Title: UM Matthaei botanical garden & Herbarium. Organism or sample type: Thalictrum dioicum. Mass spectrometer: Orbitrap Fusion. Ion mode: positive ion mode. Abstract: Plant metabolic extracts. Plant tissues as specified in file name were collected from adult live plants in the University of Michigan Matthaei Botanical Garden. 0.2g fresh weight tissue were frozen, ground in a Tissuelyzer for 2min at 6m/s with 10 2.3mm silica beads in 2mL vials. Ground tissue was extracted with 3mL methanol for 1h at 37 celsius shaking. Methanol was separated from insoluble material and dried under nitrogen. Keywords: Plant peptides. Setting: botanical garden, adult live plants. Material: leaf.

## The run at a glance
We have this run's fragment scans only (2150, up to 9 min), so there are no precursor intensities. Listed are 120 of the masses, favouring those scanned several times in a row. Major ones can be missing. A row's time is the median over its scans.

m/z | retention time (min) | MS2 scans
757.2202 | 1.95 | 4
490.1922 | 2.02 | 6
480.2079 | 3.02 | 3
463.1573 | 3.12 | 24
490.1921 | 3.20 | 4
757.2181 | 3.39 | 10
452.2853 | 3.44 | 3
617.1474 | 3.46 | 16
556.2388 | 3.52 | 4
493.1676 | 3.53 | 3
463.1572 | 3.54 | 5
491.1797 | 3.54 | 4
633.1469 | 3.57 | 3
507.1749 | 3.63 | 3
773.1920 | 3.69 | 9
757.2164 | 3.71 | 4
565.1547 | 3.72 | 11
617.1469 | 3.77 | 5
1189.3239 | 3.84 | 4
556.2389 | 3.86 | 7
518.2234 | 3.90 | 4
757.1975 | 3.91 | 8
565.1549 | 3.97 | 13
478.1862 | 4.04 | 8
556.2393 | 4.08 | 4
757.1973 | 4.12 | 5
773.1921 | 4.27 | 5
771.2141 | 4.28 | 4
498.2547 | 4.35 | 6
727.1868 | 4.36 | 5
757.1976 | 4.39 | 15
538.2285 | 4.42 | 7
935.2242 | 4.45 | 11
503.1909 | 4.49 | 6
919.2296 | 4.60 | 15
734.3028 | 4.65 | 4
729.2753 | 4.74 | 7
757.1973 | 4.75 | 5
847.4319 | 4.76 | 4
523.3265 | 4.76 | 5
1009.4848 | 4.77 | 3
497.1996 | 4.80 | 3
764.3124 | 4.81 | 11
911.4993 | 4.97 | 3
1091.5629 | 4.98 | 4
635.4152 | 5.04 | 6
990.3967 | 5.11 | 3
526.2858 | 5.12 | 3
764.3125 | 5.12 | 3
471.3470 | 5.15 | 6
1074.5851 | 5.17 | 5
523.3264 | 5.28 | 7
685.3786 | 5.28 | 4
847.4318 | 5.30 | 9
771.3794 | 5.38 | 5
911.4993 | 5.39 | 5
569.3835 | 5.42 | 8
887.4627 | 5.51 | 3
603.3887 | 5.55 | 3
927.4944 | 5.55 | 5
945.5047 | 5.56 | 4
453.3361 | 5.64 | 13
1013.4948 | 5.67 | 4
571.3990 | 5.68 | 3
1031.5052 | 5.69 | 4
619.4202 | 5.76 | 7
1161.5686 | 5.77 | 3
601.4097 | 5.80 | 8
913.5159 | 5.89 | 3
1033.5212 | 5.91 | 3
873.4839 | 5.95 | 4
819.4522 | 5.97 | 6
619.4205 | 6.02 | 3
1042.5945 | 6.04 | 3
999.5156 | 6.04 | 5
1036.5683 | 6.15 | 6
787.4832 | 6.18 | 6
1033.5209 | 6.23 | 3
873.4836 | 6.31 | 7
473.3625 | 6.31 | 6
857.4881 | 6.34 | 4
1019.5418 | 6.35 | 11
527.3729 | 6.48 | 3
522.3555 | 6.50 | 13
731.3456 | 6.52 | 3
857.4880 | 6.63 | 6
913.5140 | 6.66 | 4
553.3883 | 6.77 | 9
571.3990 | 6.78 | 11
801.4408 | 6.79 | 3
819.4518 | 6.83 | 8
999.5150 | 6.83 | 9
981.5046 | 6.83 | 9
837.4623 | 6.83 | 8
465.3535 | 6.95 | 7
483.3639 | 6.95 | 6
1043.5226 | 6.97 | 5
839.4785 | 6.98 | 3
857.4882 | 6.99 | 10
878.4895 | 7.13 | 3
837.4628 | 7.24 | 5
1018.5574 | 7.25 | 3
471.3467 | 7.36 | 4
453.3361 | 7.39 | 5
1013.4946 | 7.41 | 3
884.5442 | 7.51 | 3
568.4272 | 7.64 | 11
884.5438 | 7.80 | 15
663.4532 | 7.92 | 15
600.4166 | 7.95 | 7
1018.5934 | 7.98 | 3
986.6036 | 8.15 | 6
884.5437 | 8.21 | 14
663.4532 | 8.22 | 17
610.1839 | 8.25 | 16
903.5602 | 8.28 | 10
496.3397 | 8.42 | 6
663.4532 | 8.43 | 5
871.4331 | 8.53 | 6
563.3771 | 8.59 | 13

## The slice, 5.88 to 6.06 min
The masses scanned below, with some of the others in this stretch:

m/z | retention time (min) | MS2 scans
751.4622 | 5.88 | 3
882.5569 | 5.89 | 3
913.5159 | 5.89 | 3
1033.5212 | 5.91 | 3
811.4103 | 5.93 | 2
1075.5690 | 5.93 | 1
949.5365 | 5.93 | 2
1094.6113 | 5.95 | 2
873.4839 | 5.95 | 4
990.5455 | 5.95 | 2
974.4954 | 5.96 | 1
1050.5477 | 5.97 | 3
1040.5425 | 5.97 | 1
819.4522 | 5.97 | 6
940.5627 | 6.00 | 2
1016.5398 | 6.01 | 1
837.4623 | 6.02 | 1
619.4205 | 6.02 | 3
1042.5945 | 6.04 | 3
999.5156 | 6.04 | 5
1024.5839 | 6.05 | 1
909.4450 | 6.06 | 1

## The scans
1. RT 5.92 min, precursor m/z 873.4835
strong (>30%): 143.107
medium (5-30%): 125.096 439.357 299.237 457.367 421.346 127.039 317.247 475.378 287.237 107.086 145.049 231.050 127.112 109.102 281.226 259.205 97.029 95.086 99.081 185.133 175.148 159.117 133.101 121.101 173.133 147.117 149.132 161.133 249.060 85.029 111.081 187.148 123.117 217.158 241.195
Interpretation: Likely formula C44H72O17 ([M+H]+, ion C44H73O17+).
Assigned peaks:
  m/z 475.378 C30H51O4+
  m/z 457.367 C30H49O3+
  m/z 439.357 C30H47O2+
  m/z 421.346 C30H45O+
  m/z 317.247 C21H33O2+
  m/z 299.237 C21H31O+
  m/z 287.237 C20H31O+
  m/z 281.226 C21H29+
  m/z 259.205 C18H27O+
  m/z 249.060 C9H13O8+
  m/z 241.195 C18H25+
  m/z 231.050 C9H11O7+
  m/z 217.158 C15H21O+
  m/z 185.133 C14H17+
  m/z 149.132 C11H17+
  m/z 143.107 C8H15O2+
  m/z 127.112 C8H15O+
  m/z 125.096 C8H13O+
  m/z 123.117 C9H15+
  m/z 111.081 C7H11O+
  m/z 109.102 C8H13+
  m/z 107.086 C8H11+
  m/z 99.081 C6H11O+
  m/z 97.029 C5H5O2+
  m/z 95.086 C7H11+
  m/z 85.029 C4H5O2+

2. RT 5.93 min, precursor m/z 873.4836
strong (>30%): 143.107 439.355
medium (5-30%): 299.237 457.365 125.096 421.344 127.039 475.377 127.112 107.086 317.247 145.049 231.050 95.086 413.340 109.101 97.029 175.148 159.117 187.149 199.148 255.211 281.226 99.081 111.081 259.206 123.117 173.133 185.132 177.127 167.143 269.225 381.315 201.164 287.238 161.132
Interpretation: Likely formula C44H72O17 ([M+H]+, ion C44H73O17+).
Assigned peaks:
  m/z 475.377 C30H51O4+
  m/z 413.340 C28H45O2+
  m/z 381.315 C27H41O+
  m/z 317.247 C21H33O2+
  m/z 299.237 C21H31O+
  m/z 287.238 C20H31O+
  m/z 281.226 C21H29+
  m/z 259.206 C18H27O+
  m/z 255.211 C19H27+
  m/z 231.050 C9H11O7+
  m/z 199.148 C15H19+
  m/z 185.132 C14H17+
  m/z 177.127 C12H17O+
  m/z 167.143 C11H19O+
  m/z 143.107 C8H15O2+
  m/z 127.112 C8H15O+
  m/z 125.096 C8H13O+
  m/z 123.117 C9H15+
  m/z 111.081 C7H11O+
  m/z 109.101 C8H13+
  m/z 107.086 C8H11+
  m/z 99.081 C6H11O+
  m/z 97.029 C5H5O2+
  m/z 95.086 C7H11+

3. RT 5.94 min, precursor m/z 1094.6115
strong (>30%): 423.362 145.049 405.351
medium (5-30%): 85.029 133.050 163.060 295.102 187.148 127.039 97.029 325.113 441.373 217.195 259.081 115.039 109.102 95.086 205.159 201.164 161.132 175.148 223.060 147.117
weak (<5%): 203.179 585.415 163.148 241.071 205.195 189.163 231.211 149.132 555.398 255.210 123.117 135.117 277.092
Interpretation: Likely formula C53H88O22 ([M+NH4]+, ion C53H92NO22+). Likely class: Prenol lipids.
Assigned peaks:
  m/z 441.373 C30H49O2+
  m/z 423.362 C30H47O+
  m/z 405.351 C30H45+
  m/z 325.113 C12H21O10+
  m/z 295.102 C11H19O9+
  m/z 259.081 C11H15O7+
  m/z 255.210 C19H27+
  m/z 241.071 C11H13O6+
  m/z 231.211 C17H27+
  m/z 223.060 C11H11O5+
  m/z 217.195 C16H25+
  m/z 205.195 C15H25+
  m/z 205.159 C14H21O+
  m/z 203.179 C15H23+
  m/z 189.163 C14H21+
  m/z 163.148 C12H19+
  m/z 163.060 C6H11O5+
  m/z 149.132 C11H17+
  m/z 133.050 C5H9O4+
  m/z 123.117 C9H15+
  m/z 115.039 C5H7O3+
  m/z 109.102 C8H13+
  m/z 97.029 C5H5O2+
  m/z 95.086 C7H11+
  m/z 85.029 C4H5O2+

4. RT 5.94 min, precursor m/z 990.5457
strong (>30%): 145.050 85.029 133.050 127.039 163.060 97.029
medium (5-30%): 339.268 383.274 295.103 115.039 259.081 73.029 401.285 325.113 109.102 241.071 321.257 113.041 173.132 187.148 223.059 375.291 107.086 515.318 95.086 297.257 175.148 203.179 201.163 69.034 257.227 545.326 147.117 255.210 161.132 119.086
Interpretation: Low-mass fragments fit 133.050 C5H9O4+, 119.086 C9H11+, 115.039 C5H7O3+, 109.102 C8H13+, 107.086 C8H11+, 97.029 C5H5O2+, 95.086 C7H11+, 85.029 C4H5O2+, 73.029 C3H5O2+. No confident formula. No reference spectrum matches.

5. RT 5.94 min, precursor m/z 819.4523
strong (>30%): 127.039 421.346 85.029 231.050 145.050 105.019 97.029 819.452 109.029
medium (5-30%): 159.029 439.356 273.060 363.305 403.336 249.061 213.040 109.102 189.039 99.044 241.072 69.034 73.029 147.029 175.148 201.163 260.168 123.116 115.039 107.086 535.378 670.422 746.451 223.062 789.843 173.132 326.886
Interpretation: The ion is C44H67O14+.
Assigned peaks:
  m/z 819.452 C44H67O14+ precursor
  m/z 535.378 C35H51O4+
  m/z 439.356 C30H47O2+
  m/z 421.346 C30H45O+
  m/z 403.336 C30H43+
  m/z 363.305 C27H39+
  m/z 273.060 C11H13O8+
  m/z 249.061 C9H13O8+
  m/z 231.050 C9H11O7+
  m/z 213.040 C9H9O6+
  m/z 189.039 C7H9O6+
  m/z 159.029 C6H7O5+
  m/z 147.029 C5H7O5+
  m/z 123.116 C9H15+
  m/z 115.039 C5H7O3+
  m/z 109.102 C8H13+
  m/z 109.029 C6H5O2+
  m/z 107.086 C8H11+
  m/z 105.019 C3H5O4+
  m/z 99.044 C5H7O2+
  m/z 97.029 C5H5O2+
  m/z 85.029 C4H5O2+
  m/z 73.029 C3H5O2+
  m/z 69.034 C4H5O+

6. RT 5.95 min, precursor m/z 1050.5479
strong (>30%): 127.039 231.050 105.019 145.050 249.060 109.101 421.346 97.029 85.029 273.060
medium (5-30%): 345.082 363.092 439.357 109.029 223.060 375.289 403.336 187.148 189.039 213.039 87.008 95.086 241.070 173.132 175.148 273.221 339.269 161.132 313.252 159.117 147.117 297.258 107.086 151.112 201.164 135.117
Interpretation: Likely formula C50H80O22 ([M+NH4]+, ion C50H84NO22+).
Assigned peaks:
  m/z 439.357 C30H47O2+
  m/z 421.346 C30H45O+
  m/z 403.336 C30H43+
  m/z 375.289 C24H39O3+
  m/z 363.092 C14H19O11+
  m/z 345.082 C14H17O10+
  m/z 339.269 C24H35O+
  m/z 313.252 C22H33O+
  m/z 297.258 C22H33+
  m/z 273.221 C19H29O+
  m/z 273.060 C11H13O8+
  m/z 249.060 C9H13O8+
  m/z 241.070 C11H13O6+
  m/z 231.050 C9H11O7+
  m/z 223.060 C11H11O5+
  m/z 213.039 C9H9O6+
  m/z 189.039 C7H9O6+
  m/z 151.112 C10H15O+
  m/z 109.101 C8H13+
  m/z 109.029 C6H5O2+
  m/z 107.086 C8H11+
  m/z 105.019 C3H5O4+
  m/z 97.029 C5H5O2+
  m/z 95.086 C7H11+
  m/z 87.008 C3H3O3+
  m/z 85.029 C4H5O2+

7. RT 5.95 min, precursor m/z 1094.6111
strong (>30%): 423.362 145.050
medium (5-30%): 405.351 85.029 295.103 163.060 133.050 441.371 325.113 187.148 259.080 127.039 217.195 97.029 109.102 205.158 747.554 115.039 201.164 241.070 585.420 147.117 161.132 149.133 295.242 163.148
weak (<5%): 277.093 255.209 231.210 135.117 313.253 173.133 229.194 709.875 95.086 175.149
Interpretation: Likely formula C53H88O22 ([M+NH4]+, ion C53H92NO22+). Likely class: Prenol lipids.
Assigned peaks:
  m/z 423.362 C30H47O+
  m/z 405.351 C30H45+
  m/z 325.113 C12H21O10+
  m/z 313.253 C22H33O+
  m/z 295.242 C22H31+
  m/z 295.103 C11H19O9+
  m/z 277.093 C11H17O8+
  m/z 259.080 C11H15O7+
  m/z 241.070 C11H13O6+
  m/z 217.195 C16H25+
  m/z 205.158 C14H21O+
  m/z 163.148 C12H19+
  m/z 163.060 C6H11O5+
  m/z 149.133 C11H17+
  m/z 133.050 C5H9O4+
  m/z 115.039 C5H7O3+
  m/z 109.102 C8H13+
  m/z 97.029 C5H5O2+
  m/z 85.029 C4H5O2+

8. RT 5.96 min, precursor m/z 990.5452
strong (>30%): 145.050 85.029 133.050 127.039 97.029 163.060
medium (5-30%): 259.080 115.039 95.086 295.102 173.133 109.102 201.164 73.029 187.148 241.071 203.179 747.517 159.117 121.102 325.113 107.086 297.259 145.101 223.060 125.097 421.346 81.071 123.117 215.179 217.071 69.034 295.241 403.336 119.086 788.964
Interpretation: Low-mass fragments fit 133.050 C5H9O4+, 125.097 C8H13O+, 123.117 C9H15+, 119.086 C9H11+, 115.039 C5H7O3+, 109.102 C8H13+, 107.086 C8H11+, 97.029 C5H5O2+, 95.086 C7H11+, 85.029 C4H5O2+, 73.029 C3H5O2+. No confident formula. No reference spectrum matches.

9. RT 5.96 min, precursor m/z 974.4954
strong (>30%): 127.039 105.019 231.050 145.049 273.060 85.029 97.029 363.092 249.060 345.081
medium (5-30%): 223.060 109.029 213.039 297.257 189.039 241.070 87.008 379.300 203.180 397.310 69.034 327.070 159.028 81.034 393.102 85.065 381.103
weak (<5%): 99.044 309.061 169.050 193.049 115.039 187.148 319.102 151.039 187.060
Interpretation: Likely formula C47H72O20 ([M+NH4]+, ion C47H76NO20+).
Assigned peaks:
  m/z 397.310 C27H41O2+
  m/z 393.102 C15H21O12+
  m/z 381.103 C14H21O12+
  m/z 379.300 C27H39O+
  m/z 363.092 C14H19O11+
  m/z 345.081 C14H17O10+
  m/z 327.070 C14H15O9+
  m/z 319.102 C13H19O9+
  m/z 309.061 C14H13O8+
  m/z 297.257 C22H33+
  m/z 273.060 C11H13O8+
  m/z 249.060 C9H13O8+
  m/z 231.050 C9H11O7+
  m/z 223.060 C11H11O5+
  m/z 213.039 C9H9O6+
  m/z 203.180 C15H23+
  m/z 193.049 C10H9O4+
  m/z 189.039 C7H9O6+
  m/z 169.050 C8H9O4+
  m/z 159.028 C6H7O5+
  m/z 115.039 C5H7O3+
  m/z 109.029 C6H5O2+
  m/z 105.019 C3H5O4+
  m/z 99.044 C5H7O2+
  m/z 97.029 C5H5O2+
  m/z 87.008 C3H3O3+
  m/z 85.065 C5H9O+
  m/z 85.029 C4H5O2+
  m/z 81.034 C5H5O+
  m/z 69.034 C4H5O+

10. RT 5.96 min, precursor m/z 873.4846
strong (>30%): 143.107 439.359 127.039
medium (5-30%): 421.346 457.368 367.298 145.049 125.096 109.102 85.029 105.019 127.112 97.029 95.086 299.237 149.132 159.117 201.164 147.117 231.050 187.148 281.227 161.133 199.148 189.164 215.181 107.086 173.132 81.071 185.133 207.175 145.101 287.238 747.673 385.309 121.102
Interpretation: Likely formula C44H72O17 ([M+H]+, ion C44H73O17+).
Assigned peaks:
  m/z 457.368 C30H49O3+
  m/z 439.359 C30H47O2+
  m/z 421.346 C30H45O+
  m/z 385.309 C26H41O2+
  m/z 299.237 C21H31O+
  m/z 287.238 C20H31O+
  m/z 281.227 C21H29+
  m/z 231.050 C9H11O7+
  m/z 207.175 C14H23O+
  m/z 199.148 C15H19+
  m/z 189.164 C14H21+
  m/z 185.133 C14H17+
  m/z 149.132 C11H17+
  m/z 143.107 C8H15O2+
  m/z 127.112 C8H15O+
  m/z 125.096 C8H13O+
  m/z 109.102 C8H13+
  m/z 107.086 C8H11+
  m/z 105.019 C3H5O4+
  m/z 97.029 C5H5O2+
  m/z 95.086 C7H11+
  m/z 85.029 C4H5O2+
  m/z 81.071 C6H9+

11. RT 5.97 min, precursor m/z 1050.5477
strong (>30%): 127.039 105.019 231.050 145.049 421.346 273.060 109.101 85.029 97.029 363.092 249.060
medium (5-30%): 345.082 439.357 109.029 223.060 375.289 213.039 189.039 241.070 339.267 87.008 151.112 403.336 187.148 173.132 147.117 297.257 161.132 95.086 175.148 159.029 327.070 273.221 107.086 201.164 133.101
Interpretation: Likely formula C50H80O22 ([M+NH4]+, ion C50H84NO22+).
Assigned peaks:
  m/z 439.357 C30H47O2+
  m/z 421.346 C30H45O+
  m/z 403.336 C30H43+
  m/z 375.289 C24H39O3+
  m/z 363.092 C14H19O11+
  m/z 345.082 C14H17O10+
  m/z 339.267 C24H35O+
  m/z 327.070 C14H15O9+
  m/z 297.257 C22H33+
  m/z 273.221 C19H29O+
  m/z 273.060 C11H13O8+
  m/z 249.060 C9H13O8+
  m/z 241.070 C11H13O6+
  m/z 231.050 C9H11O7+
  m/z 223.060 C11H11O5+
  m/z 213.039 C9H9O6+
  m/z 189.039 C7H9O6+
  m/z 159.029 C6H7O5+
  m/z 151.112 C10H15O+
  m/z 109.101 C8H13+
  m/z 109.029 C6H5O2+
  m/z 107.086 C8H11+
  m/z 105.019 C3H5O4+
  m/z 97.029 C5H5O2+
  m/z 95.086 C7H11+
  m/z 87.008 C3H3O3+
  m/z 85.029 C4H5O2+

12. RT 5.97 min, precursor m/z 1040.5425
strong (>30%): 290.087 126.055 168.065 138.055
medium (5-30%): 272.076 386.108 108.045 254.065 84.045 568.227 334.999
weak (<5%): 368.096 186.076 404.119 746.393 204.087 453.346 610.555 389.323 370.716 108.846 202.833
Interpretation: Best ion formula, uncertain: C52H82NO20+.
Assigned peaks:
  m/z 404.119 C16H22NO11+
  m/z 386.108 C16H20NO10+
  m/z 290.087 C11H16NO8+
  m/z 272.076 C11H14NO7+
  m/z 254.065 C11H12NO6+
  m/z 186.076 C8H12NO4+
  m/z 168.065 C8H10NO3+
  m/z 138.055 C7H8NO2+
  m/z 126.055 C6H8NO2+
  m/z 108.045 C6H6NO+
  m/z 84.045 C4H6NO+

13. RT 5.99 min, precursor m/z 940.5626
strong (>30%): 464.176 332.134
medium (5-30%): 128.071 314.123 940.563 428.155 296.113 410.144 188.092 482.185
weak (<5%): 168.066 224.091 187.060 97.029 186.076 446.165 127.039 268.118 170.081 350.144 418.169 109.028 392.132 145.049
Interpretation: Best ion formula, uncertain: C49H82NO16+.
Assigned peaks:
  m/z 940.563 C49H82NO16+ precursor
  m/z 464.176 C19H30NO12+
  m/z 428.155 C19H26NO10+
  m/z 410.144 C19H24NO9+
  m/z 332.134 C14H22NO8+
  m/z 314.123 C14H20NO7+
  m/z 296.113 C14H18NO6+
  m/z 224.091 C11H14NO4+
  m/z 188.092 C8H14NO4+
  m/z 168.066 C8H10NO3+
  m/z 128.071 C6H10NO2+

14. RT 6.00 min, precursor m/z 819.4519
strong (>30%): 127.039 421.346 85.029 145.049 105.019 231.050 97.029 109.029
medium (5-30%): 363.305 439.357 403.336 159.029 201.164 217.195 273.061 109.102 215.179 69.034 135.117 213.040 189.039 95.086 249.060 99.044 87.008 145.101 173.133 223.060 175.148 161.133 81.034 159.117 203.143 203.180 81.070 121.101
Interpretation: The ion is C44H67O14+.
Assigned peaks:
  m/z 439.357 C30H47O2+
  m/z 421.346 C30H45O+
  m/z 403.336 C30H43+
  m/z 363.305 C27H39+
  m/z 273.061 C11H13O8+
  m/z 249.060 C9H13O8+
  m/z 231.050 C9H11O7+
  m/z 223.060 C11H11O5+
  m/z 217.195 C16H25+
  m/z 215.179 C16H23+
  m/z 213.040 C9H9O6+
  m/z 203.180 C15H23+
  m/z 203.143 C14H19O+
  m/z 189.039 C7H9O6+
  m/z 159.029 C6H7O5+
  m/z 109.102 C8H13+
  m/z 109.029 C6H5O2+
  m/z 105.019 C3H5O4+
  m/z 99.044 C5H7O2+
  m/z 97.029 C5H5O2+
  m/z 95.086 C7H11+
  m/z 87.008 C3H3O3+
  m/z 85.029 C4H5O2+
  m/z 81.070 C6H9+
  m/z 81.034 C5H5O+
  m/z 69.034 C4H5O+

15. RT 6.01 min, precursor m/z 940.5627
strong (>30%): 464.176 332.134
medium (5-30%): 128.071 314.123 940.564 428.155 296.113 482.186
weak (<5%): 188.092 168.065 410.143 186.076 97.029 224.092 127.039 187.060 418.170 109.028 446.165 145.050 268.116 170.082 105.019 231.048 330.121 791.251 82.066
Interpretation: Best ion formula, uncertain: C49H82NO16+.
Assigned peaks:
  m/z 940.564 C49H82NO16+ precursor
  m/z 482.186 C19H32NO13+
  m/z 464.176 C19H30NO12+
  m/z 428.155 C19H26NO10+
  m/z 332.134 C14H22NO8+
  m/z 314.123 C14H20NO7+
  m/z 296.113 C14H18NO6+
  m/z 188.092 C8H14NO4+
  m/z 128.071 C6H10NO2+

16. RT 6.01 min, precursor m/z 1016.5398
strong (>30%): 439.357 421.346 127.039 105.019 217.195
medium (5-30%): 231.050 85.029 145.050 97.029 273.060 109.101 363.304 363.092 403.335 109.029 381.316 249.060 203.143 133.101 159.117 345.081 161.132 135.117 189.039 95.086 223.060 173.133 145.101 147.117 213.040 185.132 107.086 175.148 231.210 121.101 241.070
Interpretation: Best ion formula, uncertain: C50H82NO20+. Likely class: Prenol lipids.
Assigned peaks:
  m/z 439.357 C30H47O2+
  m/z 421.346 C30H45O+
  m/z 403.335 C30H43+
  m/z 381.316 C27H41O+
  m/z 363.304 C27H39+
  m/z 363.092 C14H19O11+
  m/z 345.081 C14H17O10+
  m/z 273.060 C11H13O8+
  m/z 249.060 C9H13O8+
  m/z 231.210 C17H27+
  m/z 231.050 C9H11O7+
  m/z 223.060 C11H11O5+
  m/z 217.195 C16H25+
  m/z 213.040 C9H9O6+
  m/z 203.143 C14H19O+
  m/z 189.039 C7H9O6+
  m/z 185.132 C14H17+
  m/z 109.101 C8H13+
  m/z 109.029 C6H5O2+
  m/z 107.086 C8H11+
  m/z 105.019 C3H5O4+
  m/z 97.029 C5H5O2+
  m/z 95.086 C7H11+
  m/z 85.029 C4H5O2+

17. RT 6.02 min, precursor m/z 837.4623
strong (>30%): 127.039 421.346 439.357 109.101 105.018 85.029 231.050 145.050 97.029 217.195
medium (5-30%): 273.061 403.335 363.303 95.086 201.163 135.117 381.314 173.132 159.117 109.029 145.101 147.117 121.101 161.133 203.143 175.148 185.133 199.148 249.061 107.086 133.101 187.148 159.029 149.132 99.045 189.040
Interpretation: The ion is C44H69O15+.
Assigned peaks:
  m/z 439.357 C30H47O2+
  m/z 421.346 C30H45O+
  m/z 403.335 C30H43+
  m/z 381.314 C27H41O+
  m/z 273.061 C11H13O8+
  m/z 249.061 C9H13O8+
  m/z 231.050 C9H11O7+
  m/z 217.195 C16H25+
  m/z 203.143 C14H19O+
  m/z 199.148 C15H19+
  m/z 189.040 C7H9O6+
  m/z 185.133 C14H17+
  m/z 159.029 C6H7O5+
  m/z 149.132 C11H17+
  m/z 109.101 C8H13+
  m/z 109.029 C6H5O2+
  m/z 107.086 C8H11+
  m/z 105.018 C3H5O4+
  m/z 99.045 C5H7O2+
  m/z 97.029 C5H5O2+
  m/z 95.086 C7H11+
  m/z 85.029 C4H5O2+

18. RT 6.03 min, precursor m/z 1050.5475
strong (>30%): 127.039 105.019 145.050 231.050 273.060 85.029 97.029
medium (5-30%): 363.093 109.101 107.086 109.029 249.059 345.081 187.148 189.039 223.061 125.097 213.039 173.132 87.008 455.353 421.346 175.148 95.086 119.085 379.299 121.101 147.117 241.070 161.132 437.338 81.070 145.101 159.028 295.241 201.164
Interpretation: Likely formula C50H80O22 ([M+NH4]+, ion C50H84NO22+).
Assigned peaks:
  m/z 455.353 C30H47O3+
  m/z 421.346 C30H45O+
  m/z 379.299 C27H39O+
  m/z 363.093 C14H19O11+
  m/z 345.081 C14H17O10+
  m/z 273.060 C11H13O8+
  m/z 241.070 C11H13O6+
  m/z 231.050 C9H11O7+
  m/z 223.061 C11H11O5+
  m/z 213.039 C9H9O6+
  m/z 189.039 C7H9O6+
  m/z 159.028 C6H7O5+
  m/z 125.097 C8H13O+
  m/z 119.085 C9H11+
  m/z 109.101 C8H13+
  m/z 109.029 C6H5O2+
  m/z 107.086 C8H11+
  m/z 105.019 C3H5O4+
  m/z 97.029 C5H5O2+
  m/z 95.086 C7H11+
  m/z 87.008 C3H3O3+
  m/z 85.029 C4H5O2+
  m/z 81.070 C6H9+

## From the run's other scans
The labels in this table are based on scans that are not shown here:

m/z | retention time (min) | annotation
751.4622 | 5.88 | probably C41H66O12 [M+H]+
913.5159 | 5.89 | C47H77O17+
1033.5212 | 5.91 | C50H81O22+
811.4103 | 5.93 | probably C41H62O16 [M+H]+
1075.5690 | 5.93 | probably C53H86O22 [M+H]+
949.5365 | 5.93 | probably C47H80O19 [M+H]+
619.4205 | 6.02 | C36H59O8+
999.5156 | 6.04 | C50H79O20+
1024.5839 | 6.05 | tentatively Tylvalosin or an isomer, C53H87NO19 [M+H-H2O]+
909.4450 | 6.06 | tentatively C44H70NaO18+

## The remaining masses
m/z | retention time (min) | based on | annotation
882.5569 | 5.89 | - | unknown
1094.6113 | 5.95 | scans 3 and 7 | probably C53H88O22 [M+NH4]+
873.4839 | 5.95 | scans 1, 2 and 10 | probably C44H72O17 [M+H]+
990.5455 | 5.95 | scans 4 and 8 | unknown
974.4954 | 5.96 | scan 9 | probably C47H72O20 [M+NH4]+
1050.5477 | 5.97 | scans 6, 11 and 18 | probably C50H80O22 [M+NH4]+
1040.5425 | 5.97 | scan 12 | tentatively C52H82NO20+
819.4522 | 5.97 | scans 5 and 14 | C44H67O14+
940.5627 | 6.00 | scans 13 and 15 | tentatively C49H82NO16+
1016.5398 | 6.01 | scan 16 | tentatively C50H82NO20+
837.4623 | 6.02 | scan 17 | C44H69O15+
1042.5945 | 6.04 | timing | probably [M+H]+ of the molecule that gives 1024.5839 (tentatively Tylvalosin or an isomer)

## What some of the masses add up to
- At 6.05 min, 2 masses probably come from one molecule, tentatively Tylvalosin or an isomer (C53H87NO19): 1024.5839 [M+H-H2O]+ and 1042.5945 [M+H]+.